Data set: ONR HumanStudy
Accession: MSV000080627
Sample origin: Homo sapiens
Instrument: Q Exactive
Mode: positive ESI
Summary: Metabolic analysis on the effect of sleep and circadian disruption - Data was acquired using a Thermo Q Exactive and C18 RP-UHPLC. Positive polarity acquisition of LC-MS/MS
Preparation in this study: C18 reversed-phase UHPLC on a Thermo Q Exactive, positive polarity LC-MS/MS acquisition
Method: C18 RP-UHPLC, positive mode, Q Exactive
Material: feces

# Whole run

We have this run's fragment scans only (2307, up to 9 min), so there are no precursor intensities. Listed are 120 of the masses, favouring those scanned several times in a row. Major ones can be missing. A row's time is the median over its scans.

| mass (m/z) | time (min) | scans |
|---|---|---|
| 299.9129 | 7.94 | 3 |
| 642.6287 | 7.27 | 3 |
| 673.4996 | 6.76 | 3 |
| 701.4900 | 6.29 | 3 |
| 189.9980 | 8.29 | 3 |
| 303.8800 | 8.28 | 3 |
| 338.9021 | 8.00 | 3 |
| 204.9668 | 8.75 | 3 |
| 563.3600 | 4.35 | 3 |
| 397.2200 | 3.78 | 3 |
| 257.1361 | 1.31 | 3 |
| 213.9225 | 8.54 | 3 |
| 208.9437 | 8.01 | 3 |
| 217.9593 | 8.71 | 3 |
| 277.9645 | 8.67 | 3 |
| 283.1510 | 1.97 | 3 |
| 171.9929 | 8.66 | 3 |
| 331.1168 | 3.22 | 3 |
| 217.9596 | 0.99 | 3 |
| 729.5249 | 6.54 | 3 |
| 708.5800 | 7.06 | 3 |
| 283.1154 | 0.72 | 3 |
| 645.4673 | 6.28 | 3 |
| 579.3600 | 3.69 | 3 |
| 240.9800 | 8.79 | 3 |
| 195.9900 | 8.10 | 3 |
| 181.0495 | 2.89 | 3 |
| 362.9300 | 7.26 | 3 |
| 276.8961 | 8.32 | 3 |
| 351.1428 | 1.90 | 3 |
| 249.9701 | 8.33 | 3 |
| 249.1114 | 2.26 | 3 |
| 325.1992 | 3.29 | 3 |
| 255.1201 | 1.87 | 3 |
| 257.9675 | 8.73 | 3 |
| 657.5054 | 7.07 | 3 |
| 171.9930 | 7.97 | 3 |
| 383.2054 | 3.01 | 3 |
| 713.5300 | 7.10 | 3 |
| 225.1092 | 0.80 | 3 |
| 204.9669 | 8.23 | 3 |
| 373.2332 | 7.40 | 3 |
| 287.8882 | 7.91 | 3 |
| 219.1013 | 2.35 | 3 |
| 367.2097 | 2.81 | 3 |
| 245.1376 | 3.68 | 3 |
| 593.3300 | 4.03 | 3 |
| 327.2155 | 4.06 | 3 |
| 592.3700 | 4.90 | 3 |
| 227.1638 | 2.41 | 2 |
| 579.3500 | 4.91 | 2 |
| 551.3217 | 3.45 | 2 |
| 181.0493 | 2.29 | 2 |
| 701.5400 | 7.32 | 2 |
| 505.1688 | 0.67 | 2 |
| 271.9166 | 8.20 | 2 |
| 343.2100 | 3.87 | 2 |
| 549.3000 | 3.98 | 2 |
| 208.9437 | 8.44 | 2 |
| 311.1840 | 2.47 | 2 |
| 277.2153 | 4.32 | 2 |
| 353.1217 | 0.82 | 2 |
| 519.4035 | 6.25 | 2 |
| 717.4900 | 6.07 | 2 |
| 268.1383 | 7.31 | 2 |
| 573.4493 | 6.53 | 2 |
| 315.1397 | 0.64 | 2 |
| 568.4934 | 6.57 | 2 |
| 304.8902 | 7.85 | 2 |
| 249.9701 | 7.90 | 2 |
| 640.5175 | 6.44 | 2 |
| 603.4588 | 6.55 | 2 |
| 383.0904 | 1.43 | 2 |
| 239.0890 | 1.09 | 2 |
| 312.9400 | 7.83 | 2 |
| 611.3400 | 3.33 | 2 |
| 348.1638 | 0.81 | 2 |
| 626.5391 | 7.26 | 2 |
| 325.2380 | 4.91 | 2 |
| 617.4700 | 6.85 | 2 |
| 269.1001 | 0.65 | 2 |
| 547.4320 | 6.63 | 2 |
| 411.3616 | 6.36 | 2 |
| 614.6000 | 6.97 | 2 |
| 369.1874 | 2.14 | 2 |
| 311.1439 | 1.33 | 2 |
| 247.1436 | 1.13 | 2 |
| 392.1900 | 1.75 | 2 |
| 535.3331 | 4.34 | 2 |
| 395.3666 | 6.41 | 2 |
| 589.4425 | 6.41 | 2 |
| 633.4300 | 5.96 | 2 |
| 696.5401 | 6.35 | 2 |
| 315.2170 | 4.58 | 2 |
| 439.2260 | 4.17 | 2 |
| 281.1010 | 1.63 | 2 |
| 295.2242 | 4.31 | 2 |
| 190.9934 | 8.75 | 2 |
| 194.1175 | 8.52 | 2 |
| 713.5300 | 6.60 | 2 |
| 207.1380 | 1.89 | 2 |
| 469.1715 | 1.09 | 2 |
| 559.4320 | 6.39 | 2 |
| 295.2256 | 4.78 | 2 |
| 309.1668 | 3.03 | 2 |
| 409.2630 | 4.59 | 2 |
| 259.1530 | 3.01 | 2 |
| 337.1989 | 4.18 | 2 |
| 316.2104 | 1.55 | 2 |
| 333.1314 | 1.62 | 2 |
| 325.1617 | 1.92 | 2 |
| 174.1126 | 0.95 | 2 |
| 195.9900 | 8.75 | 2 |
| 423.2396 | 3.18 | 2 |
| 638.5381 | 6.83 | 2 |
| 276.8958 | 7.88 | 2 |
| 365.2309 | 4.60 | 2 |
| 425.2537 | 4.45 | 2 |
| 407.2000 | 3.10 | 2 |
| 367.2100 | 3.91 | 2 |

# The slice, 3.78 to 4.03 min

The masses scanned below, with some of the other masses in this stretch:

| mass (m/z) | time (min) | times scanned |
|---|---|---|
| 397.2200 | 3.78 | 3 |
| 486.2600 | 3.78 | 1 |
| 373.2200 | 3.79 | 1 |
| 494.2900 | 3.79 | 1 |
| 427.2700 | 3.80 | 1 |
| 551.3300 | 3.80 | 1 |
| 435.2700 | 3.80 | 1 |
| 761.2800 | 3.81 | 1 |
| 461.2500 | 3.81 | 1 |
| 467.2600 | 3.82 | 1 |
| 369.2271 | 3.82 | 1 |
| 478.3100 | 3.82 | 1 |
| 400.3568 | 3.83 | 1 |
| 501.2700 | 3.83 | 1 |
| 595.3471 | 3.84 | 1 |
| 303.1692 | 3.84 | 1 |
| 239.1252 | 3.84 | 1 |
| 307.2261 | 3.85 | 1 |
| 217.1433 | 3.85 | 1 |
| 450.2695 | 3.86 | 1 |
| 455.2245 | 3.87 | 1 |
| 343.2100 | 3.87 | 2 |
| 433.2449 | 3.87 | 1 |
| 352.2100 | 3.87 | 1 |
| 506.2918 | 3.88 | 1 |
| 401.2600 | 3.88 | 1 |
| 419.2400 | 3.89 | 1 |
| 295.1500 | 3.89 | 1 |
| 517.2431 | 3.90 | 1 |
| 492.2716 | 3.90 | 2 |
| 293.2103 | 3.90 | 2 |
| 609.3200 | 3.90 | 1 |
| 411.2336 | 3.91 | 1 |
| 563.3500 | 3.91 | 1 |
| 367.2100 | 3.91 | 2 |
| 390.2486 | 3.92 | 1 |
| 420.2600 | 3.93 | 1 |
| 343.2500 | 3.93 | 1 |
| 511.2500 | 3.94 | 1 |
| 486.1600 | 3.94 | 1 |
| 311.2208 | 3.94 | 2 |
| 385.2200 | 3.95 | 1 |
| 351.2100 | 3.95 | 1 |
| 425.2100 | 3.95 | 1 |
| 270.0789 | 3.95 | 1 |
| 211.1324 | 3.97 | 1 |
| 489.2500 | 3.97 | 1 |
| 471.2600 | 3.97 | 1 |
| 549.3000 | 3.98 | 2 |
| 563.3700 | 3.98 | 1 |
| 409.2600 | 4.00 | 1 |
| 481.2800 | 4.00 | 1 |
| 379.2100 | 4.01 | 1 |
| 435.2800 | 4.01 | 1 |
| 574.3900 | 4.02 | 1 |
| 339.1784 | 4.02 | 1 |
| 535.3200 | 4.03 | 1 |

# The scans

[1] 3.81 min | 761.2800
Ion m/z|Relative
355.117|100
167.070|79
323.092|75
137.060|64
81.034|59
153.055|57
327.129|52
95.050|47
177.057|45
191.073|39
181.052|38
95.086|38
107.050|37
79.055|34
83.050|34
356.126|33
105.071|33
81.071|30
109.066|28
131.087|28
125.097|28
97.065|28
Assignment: Likely formula C41H44O14 ([M+H]+, ion C41H45O14+). This scan alone may not settle the call. Estimated probability 0.72.
Peak assignments: 79.055: C6H7+; 81.034: C5H5O+; 81.071: C6H9+; 83.050: C5H7O+; 95.050: C6H7O+; 95.086: C7H11+; 97.065: C6H9O+; 105.071: C8H9+; 107.050: C7H7O+; 109.066: C7H9O+; 131.087: C10H11+; 137.060: C8H9O2+; 153.055: C8H9O3+; 167.070: C9H11O3+; 323.092: C19H15O5+; 327.129: C12H23O10+; 355.117: C20H19O6+

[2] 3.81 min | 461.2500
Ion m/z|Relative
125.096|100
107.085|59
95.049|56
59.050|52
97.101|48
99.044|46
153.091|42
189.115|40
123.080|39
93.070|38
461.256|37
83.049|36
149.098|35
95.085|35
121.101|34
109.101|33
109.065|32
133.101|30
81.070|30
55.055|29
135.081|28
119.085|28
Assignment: Likely formula C26H36O7 ([M+H]+, ion C26H37O7+). This scan alone may not settle the call. Estimated probability 0.86.
Peak assignments: 55.055: C4H7+; 59.050: C3H7O+; 81.070: C6H9+; 83.049: C5H7O+; 93.070: C7H9+; 95.049: C6H7O+; 95.085: C7H11+; 97.101: C7H13+; 99.044: C5H7O2+; 107.085: C8H11+; 109.065: C7H9O+; 109.101: C8H13+; 119.085: C9H11+; 133.101: C10H13+; 135.081: C9H11O+; 153.091: C9H13O2+; 461.256: precursor

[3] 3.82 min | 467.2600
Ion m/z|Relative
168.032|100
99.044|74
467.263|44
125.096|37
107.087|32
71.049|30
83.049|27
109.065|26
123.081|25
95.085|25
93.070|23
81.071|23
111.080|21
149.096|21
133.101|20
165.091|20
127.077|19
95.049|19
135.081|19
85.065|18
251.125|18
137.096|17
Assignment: Tentative composition C25H39O8+. Another ion of the same compound would help confirm this. Estimated probability 0.56.
Peak assignments: 71.049: C4H7O+; 81.071: C6H9+; 83.049: C5H7O+; 85.065: C5H9O+; 93.070: C7H9+; 95.049: C6H7O+; 95.085: C7H11+; 99.044: C5H7O2+; 107.087: C8H11+; 109.065: C7H9O+; 111.080: C7H11O+; 133.101: C10H13+; 135.081: C9H11O+; 137.096: C9H13O+; 165.091: C10H13O2+; 467.263: precursor

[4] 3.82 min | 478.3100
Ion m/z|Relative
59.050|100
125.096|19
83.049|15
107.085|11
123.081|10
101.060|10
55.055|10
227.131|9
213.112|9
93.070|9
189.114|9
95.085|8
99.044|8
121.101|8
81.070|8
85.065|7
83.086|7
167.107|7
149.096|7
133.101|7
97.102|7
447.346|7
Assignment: Low-mass fragments fit 133.101 C10H13+, 107.085 C8H11+, 97.102 C7H13+, 95.085 C7H11+, 93.070 C7H9+, 83.086 C6H11+, 81.070 C6H9+, 59.050 C3H7O+, 55.055 C4H7+.

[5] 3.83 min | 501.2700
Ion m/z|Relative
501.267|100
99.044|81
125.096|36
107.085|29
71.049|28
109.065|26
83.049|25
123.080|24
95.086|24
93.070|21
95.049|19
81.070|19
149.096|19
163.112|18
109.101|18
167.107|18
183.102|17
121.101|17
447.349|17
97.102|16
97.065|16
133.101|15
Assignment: Tentative composition C25H41O10+. The call may need more than this one scan. Estimated probability 0.50.
Peak assignments: 71.049: C4H7O+; 81.070: C6H9+; 83.049: C5H7O+; 93.070: C7H9+; 95.049: C6H7O+; 95.086: C7H11+; 97.065: C6H9O+; 97.102: C7H13+; 99.044: C5H7O2+; 107.085: C8H11+; 109.065: C7H9O+; 109.101: C8H13+; 133.101: C10H13+; 163.112: C11H15O+; 167.107: C10H15O2+; 183.102: C10H15O3+; 501.267: precursor

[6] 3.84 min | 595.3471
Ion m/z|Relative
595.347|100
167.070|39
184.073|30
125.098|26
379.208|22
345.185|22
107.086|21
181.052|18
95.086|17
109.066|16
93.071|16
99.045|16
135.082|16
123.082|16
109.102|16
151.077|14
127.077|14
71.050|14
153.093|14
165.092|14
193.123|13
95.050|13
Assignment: Low-mass fragments fit 109.102 C8H13+, 109.066 C7H9O+, 107.086 C8H11+, 99.045 C5H7O2+, 95.086 C7H11+, 93.071 C7H9+, 71.050 C4H7O+.

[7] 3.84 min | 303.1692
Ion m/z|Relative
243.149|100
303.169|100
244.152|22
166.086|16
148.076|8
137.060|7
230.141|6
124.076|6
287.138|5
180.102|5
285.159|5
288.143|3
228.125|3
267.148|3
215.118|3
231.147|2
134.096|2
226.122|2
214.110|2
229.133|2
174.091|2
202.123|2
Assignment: [M+H]+ of C17H22N2O3; a weak lead is CCC1=C(C)C(=O)NC1=Cc1[nH]c(C)c(CCC(=O)O)c1C or something close to it. Estimated probability 0.52.
Ranked candidates for C17H22N2O3 [M+H]+: CCC1=C(C)C(=O)NC1=Cc1[nH]c(C)c(CCC(=O)O)c1C, p=29%; CCC1=C(CC)C(=Cc2[nH]cc(CCC(=O)O)c2C)NC1=O, p=5%; CCC1=C(C)C(=O)NC1=Cc1cc(C)c(CCCC(=O)O)[nH]1, p=4%; none of these, p=62%
Peak assignments: 124.076: C7H10NO+ loss of C10H13NO2; 137.060: C8H9O2+ loss of C9H14N2O; 148.076: C9H10NO+ loss of C8H13NO2; 166.086: C9H12NO2+ loss of C8H11NO; 180.102: C10H14NO2+ loss of C7H9NO; 243.149: C15H19N2O+ loss of C2H4O2; 285.159: C17H21N2O2+ loss of H2O; 287.138: C16H19N2O3+ loss of CH4; 303.169: precursor

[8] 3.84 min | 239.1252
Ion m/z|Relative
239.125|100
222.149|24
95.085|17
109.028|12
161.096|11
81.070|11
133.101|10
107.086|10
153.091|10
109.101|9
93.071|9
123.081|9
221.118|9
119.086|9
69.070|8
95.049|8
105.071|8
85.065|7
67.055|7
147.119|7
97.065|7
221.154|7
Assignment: Low-mass fragments fit 109.101 C8H13+, 95.085 C7H11+, 81.070 C6H9+, 69.070 C5H9+, 67.055 C5H7+.

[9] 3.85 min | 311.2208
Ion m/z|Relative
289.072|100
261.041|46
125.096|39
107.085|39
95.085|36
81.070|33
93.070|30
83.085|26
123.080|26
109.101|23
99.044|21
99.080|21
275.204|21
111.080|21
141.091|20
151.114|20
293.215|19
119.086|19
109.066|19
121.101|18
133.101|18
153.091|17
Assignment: Composition C18H31O4+; not identified further. Estimated probability 0.97.
Peak assignments: 81.070: C6H9+; 83.085: C6H11+; 93.070: C7H9+; 95.085: C7H11+; 99.044: C5H7O2+; 99.080: C6H11O+; 107.085: C8H11+; 109.066: C7H9O+; 109.101: C8H13+; 111.080: C7H11O+; 119.086: C9H11+ loss of C9H20O4; 133.101: C10H13+ loss of C8H18O4; 141.091: C8H13O2+ loss of C10H18O2; 153.091: C9H13O2+ loss of C9H18O2

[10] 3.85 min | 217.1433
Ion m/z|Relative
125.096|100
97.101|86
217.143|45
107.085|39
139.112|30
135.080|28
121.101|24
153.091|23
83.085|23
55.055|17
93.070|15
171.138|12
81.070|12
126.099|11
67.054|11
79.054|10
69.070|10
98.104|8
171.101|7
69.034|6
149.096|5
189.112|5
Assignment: [M+H]+ of C11H20O4; best candidate, uncertain: azelaic acid monoethyl ester, CCOC(=O)CCCCCCCC(=O)O. Estimated probability 0.53.
Ranked candidates for C11H20O4 [M+H]+: azelaic acid monoethyl ester, CCOC(=O)CCCCCCCC(=O)O, p=53%; Undecanedioic acid, O=C(O)CCCCCCCCCC(=O)O, p=3%; none of these, p=44%
Peak assignments: 55.055: C4H7+ loss of C7H14O4; 67.054: C5H7+ loss of C6H14O4; 69.034: C4H5O+ loss of C7H16O3; 69.070: C5H9+ loss of C6H12O4; 79.054: C6H7+; 81.070: C6H9+ loss of C5H12O4; 83.085: C6H11+ loss of C5H10O4; 93.070: C7H9+; 97.101: C7H13+ loss of C4H8O4; 107.085: C8H11+; 135.080: C9H11O+; 139.112: C9H15O+ loss of C2H6O3; 153.091: C9H13O2+; 171.101: C9H15O3+ loss of C2H6O; 171.138: C10H19O2+ loss of CH2O2; 189.112: C9H17O4+ loss of C2H4; 217.143: precursor

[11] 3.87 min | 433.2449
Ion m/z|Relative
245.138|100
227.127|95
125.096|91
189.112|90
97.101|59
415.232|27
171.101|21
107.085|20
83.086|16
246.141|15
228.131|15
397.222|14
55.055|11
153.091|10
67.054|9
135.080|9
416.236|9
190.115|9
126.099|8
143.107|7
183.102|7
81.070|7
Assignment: Likely magnesium adduct ion: MgC18H39N3O5S+. Estimated probability 0.54.

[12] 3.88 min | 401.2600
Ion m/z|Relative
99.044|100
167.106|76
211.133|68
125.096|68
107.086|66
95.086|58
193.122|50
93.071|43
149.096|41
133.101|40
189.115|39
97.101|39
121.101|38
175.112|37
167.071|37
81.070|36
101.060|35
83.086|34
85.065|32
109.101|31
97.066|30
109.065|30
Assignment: Low-mass fragments fit 133.101 C10H13+, 109.101 C8H13+, 107.086 C8H11+, 97.101 C7H13+, 97.066 C6H9O+, 95.086 C7H11+, 93.071 C7H9+, 83.086 C6H11+, 81.070 C6H9+.

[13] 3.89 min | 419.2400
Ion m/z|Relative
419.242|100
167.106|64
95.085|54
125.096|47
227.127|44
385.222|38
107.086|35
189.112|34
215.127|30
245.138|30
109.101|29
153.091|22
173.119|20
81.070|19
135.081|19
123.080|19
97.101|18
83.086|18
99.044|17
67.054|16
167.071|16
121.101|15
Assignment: Low-mass fragments fit 109.101 C8H13+, 107.086 C8H11+, 97.101 C7H13+, 95.085 C7H11+, 83.086 C6H11+, 81.070 C6H9+, 67.054 C5H7+. Ranked ion formulas (unconfirmed): C24H35O6+, score 0.15; C19H35N2O8+, score 0.12.

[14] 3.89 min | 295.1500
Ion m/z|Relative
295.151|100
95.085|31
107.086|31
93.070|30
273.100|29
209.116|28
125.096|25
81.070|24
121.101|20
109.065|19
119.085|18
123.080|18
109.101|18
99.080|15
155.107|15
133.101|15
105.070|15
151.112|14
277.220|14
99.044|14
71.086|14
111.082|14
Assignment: Tentative composition C14H24NaO5+. This scan alone may not settle the call. Estimated probability 0.62.
Peak assignments: 71.086: C5H11+; 81.070: C6H9+; 93.070: C7H9+; 95.085: C7H11+; 99.044: C5H7O2+ loss of C9H17NaO3; 99.080: C6H11O+ loss of C8H13NaO4; 105.070: C8H9+; 107.086: C8H11+ loss of C6H13NaO5; 109.065: C7H9O+ loss of C7H15NaO4; 109.101: C8H13+ loss of C6H11NaO5; 111.082: C7H11O+ loss of C7H13NaO4; 119.085: C9H11+; 133.101: C10H13+; 151.112: C10H15O+ loss of C4H9NaO4; 155.107: C9H15O2+ loss of C5H9NaO3; 295.151: precursor

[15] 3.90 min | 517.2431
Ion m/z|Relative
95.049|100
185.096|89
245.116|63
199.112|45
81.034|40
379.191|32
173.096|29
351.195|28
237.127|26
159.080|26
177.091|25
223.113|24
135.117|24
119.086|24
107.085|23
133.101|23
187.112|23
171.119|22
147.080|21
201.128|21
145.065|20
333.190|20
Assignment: Likely formula C28H36O9 ([M+H]+, ion C28H37O9+). Estimated probability 0.80.
Peak assignments: 81.034: C5H5O+; 95.049: C6H7O+; 107.085: C8H11+; 119.086: C9H11+; 133.101: C10H13+; 135.117: C10H15+; 145.065: C10H9O+; 147.080: C10H11O+; 159.080: C11H11O+; 173.096: C12H13O+; 177.091: C11H13O2+; 185.096: C13H13O+; 187.112: C13H15O+; 199.112: C14H15O+; 201.128: C14H17O+; 223.113: C16H15O+; 237.127: C17H17O+; 245.116: C15H17O3+; 333.190: C16H29O7+ loss of C12H8O2; 351.195: C23H27O3+ loss of C5H10O6; 379.191: C24H27O4+ loss of C4H10O5

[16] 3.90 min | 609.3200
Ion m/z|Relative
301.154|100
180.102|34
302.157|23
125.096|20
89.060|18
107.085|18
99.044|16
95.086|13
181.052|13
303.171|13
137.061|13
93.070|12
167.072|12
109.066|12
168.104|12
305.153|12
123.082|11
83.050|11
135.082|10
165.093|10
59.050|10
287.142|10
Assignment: Low-mass fragments fit 109.066 C7H9O+, 107.085 C8H11+, 95.086 C7H11+, 93.070 C7H9+, 89.060 C4H9O2+, 83.050 C5H7O+, 59.050 C3H7O+. Possible markers: 89.060 (polyethylene glycol unit).

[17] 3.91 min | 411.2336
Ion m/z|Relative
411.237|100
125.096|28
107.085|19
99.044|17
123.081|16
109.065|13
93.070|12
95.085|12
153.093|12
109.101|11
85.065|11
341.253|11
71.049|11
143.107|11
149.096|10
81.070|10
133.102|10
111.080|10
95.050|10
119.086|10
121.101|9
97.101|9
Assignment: Tentative composition C22H35O7+. This scan alone may not settle the call. Estimated probability 0.76.
Peak assignments: 71.049: C4H7O+; 81.070: C6H9+; 85.065: C5H9O+; 93.070: C7H9+; 95.050: C6H7O+; 95.085: C7H11+; 97.101: C7H13+; 99.044: C5H7O2+; 107.085: C8H11+; 109.065: C7H9O+; 109.101: C8H13+; 111.080: C7H11O+; 119.086: C9H11+; 133.102: C10H13+; 143.107: C8H15O2+; 411.237: precursor

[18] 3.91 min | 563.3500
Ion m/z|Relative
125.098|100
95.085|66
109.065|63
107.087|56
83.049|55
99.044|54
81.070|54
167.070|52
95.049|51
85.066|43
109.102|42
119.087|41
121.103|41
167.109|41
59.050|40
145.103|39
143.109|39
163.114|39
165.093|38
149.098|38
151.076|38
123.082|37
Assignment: Low-mass fragments fit 109.102 C8H13+, 107.087 C8H11+, 95.085 C7H11+, 85.066 C5H9O+, 81.070 C6H9+, 59.050 C3H7O+.

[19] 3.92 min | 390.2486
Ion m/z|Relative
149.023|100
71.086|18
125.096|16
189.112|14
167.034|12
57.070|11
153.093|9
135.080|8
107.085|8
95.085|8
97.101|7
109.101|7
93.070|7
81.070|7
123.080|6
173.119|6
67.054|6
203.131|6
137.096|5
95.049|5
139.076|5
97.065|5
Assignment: Low-mass fragments fit 109.101 C8H13+, 107.085 C8H11+, 97.101 C7H13+, 95.085 C7H11+, 93.070 C7H9+, 81.070 C6H9+, 71.086 C5H11+, 67.054 C5H7+, 57.070 C4H9+.

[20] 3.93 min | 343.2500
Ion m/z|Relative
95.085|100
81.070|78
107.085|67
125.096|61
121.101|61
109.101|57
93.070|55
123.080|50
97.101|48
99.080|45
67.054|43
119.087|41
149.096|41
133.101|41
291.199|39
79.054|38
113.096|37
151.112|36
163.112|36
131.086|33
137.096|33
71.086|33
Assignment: Likely formula C19H34O5 ([M+H]+, ion C19H35O5+). Estimated probability 0.79.
Peak assignments: 67.054: C5H7+; 71.086: C5H11+; 79.054: C6H7+; 81.070: C6H9+; 93.070: C7H9+; 95.085: C7H11+; 97.101: C7H13+; 99.080: C6H11O+; 107.085: C8H11+; 109.101: C8H13+; 113.096: C7H13O+; 131.086: C10H11+; 133.101: C10H13+; 137.096: C9H13O+; 151.112: C10H15O+ loss of C9H20O4; 163.112: C11H15O+

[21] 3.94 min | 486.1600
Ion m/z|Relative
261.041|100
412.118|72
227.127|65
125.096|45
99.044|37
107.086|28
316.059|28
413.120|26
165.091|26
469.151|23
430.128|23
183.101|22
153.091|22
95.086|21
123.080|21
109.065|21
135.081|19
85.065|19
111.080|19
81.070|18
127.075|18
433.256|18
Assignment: Low-mass fragments fit 107.086 C8H11+, 95.086 C7H11+, 81.070 C6H9+.

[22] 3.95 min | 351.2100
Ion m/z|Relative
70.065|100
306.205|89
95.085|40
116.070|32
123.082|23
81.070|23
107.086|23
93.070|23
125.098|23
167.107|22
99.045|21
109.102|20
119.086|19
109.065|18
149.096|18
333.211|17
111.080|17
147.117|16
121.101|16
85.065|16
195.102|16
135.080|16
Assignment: Low-mass fragments fit 147.117 C11H15+, 119.086 C9H11+, 116.070 C5H10NO2+, 109.102 C8H13+, 107.086 C8H11+, 99.045 C5H7O2+, 95.085 C7H11+, 93.070 C7H9+, 81.070 C6H9+, 70.065 C4H8N+. Possible markers: 70.065 (proline immonium).

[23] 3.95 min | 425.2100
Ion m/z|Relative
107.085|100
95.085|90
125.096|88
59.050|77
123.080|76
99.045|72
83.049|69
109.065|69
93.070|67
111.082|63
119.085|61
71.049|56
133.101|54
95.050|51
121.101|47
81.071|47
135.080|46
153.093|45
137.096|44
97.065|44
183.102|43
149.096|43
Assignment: Tentative composition C20H34NaO8+. Another ion of the same compound would help confirm this. Estimated probability 0.64.
Peak assignments: 59.050: C3H7O+; 71.049: C4H7O+; 81.071: C6H9+; 83.049: C5H7O+; 93.070: C7H9+; 95.050: C6H7O+; 95.085: C7H11+; 97.065: C6H9O+; 99.045: C5H7O2+; 107.085: C8H11+; 109.065: C7H9O+; 111.082: C7H11O+; 119.085: C9H11+; 133.101: C10H13+; 135.080: C9H11O+; 137.096: C9H13O+; 183.102: C10H15O3+

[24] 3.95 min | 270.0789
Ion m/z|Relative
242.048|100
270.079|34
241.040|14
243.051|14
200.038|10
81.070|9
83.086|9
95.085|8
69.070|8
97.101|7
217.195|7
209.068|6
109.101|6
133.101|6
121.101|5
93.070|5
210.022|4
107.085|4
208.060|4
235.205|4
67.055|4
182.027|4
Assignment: Mass differences fit C2H4 to 242.048. Ranked ion formulas (unconfirmed): C15H13ClN3+, score 0.62; C12H16NO4S+, score 0.30. The first would be C15H12ClN3 as [M+H]+. If C15H13ClN3+: assigned product ions: 242.048 C13H9ClN3+, 93.070 C7H9+, 81.070 C6H9+, 69.070 C5H9+.

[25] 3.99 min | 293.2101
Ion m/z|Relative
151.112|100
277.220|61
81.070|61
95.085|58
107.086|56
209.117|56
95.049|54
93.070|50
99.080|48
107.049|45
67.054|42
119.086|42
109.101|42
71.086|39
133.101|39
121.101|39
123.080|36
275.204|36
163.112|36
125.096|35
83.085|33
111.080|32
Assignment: Low-mass fragments fit 133.101 C10H13+, 119.086 C9H11+, 109.101 C8H13+, 107.086 C8H11+, 95.085 C7H11+, 93.070 C7H9+, 83.085 C6H11+, 81.070 C6H9+, 71.086 C5H11+, 67.054 C5H7+.

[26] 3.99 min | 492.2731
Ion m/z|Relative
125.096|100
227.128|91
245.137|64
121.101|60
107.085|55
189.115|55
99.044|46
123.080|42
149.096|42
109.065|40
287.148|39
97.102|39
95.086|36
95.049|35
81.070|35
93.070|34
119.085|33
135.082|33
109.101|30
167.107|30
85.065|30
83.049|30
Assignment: Low-mass fragments fit 119.085 C9H11+, 109.101 C8H13+, 107.085 C8H11+, 97.102 C7H13+, 95.086 C7H11+, 93.070 C7H9+, 81.070 C6H9+.

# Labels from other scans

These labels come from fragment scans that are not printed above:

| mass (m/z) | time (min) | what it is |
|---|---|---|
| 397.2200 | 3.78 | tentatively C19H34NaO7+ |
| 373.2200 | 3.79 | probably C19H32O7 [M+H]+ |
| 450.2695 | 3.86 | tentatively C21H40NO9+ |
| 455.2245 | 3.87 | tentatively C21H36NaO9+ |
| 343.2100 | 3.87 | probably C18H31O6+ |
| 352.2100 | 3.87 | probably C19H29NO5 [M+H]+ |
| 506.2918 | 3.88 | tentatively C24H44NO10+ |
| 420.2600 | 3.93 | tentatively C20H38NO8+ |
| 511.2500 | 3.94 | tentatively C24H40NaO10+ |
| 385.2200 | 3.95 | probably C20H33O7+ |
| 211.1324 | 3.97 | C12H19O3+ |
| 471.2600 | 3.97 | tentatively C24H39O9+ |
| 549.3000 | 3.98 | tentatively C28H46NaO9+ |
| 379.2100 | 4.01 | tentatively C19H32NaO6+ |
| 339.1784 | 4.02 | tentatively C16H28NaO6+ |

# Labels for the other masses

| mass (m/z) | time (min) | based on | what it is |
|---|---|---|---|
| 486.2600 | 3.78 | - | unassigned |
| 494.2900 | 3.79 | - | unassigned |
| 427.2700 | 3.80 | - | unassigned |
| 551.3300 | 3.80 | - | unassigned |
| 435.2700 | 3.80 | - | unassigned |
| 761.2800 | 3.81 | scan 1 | probably C41H44O14 [M+H]+ |
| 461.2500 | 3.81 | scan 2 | probably C26H36O7 [M+H]+ |
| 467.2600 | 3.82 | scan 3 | tentatively C25H39O8+ |
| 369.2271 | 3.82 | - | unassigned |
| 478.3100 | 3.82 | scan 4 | unassigned |
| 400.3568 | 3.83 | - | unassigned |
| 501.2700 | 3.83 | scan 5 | tentatively C25H41O10+ |
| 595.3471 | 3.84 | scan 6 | unassigned |
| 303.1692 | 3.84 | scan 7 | tentatively CCC1=C(C)C(=O)NC1=Cc1[nH]c(C)c(CCC(=O)O)c1C or an isomer, C17H22N2O3 [M+H]+ |
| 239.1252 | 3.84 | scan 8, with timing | probably [M+Na]+ of the molecule that gives 217.1433 (tentatively azelaic acid monoethyl ester) |
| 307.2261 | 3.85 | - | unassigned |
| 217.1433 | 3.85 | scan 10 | tentatively azelaic acid monoethyl ester, C11H20O4 [M+H]+ |
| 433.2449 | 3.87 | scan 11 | probably a magnesium adduct ion |
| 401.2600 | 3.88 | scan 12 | unassigned |
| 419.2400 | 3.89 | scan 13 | unassigned |
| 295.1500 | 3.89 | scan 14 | tentatively C14H24NaO5+ |
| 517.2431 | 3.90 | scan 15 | probably C28H36O9 [M+H]+ |
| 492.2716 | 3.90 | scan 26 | unassigned |
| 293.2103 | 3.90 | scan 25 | unassigned |
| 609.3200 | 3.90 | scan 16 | unassigned |
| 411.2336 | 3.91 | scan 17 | tentatively C22H35O7+ |
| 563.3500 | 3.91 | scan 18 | unassigned |
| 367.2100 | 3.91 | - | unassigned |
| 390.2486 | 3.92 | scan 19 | unassigned |
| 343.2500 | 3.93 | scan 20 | probably C19H34O5 [M+H]+ |
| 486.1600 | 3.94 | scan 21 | unassigned |
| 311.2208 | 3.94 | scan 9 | C18H31O4+ |
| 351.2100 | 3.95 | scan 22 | unassigned |
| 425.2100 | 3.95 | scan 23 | tentatively C20H34NaO8+ |
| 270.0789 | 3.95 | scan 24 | unassigned |
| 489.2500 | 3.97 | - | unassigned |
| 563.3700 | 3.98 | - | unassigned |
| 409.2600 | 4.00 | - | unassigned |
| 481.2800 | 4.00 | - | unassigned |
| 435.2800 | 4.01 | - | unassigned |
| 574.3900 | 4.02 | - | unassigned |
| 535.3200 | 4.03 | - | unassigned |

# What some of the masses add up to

- At 3.85 min, 2 masses probably come from one molecule, tentatively azelaic acid monoethyl ester (C11H20O4): 217.1433 [M+H]+ and 239.1252 [M+Na]+.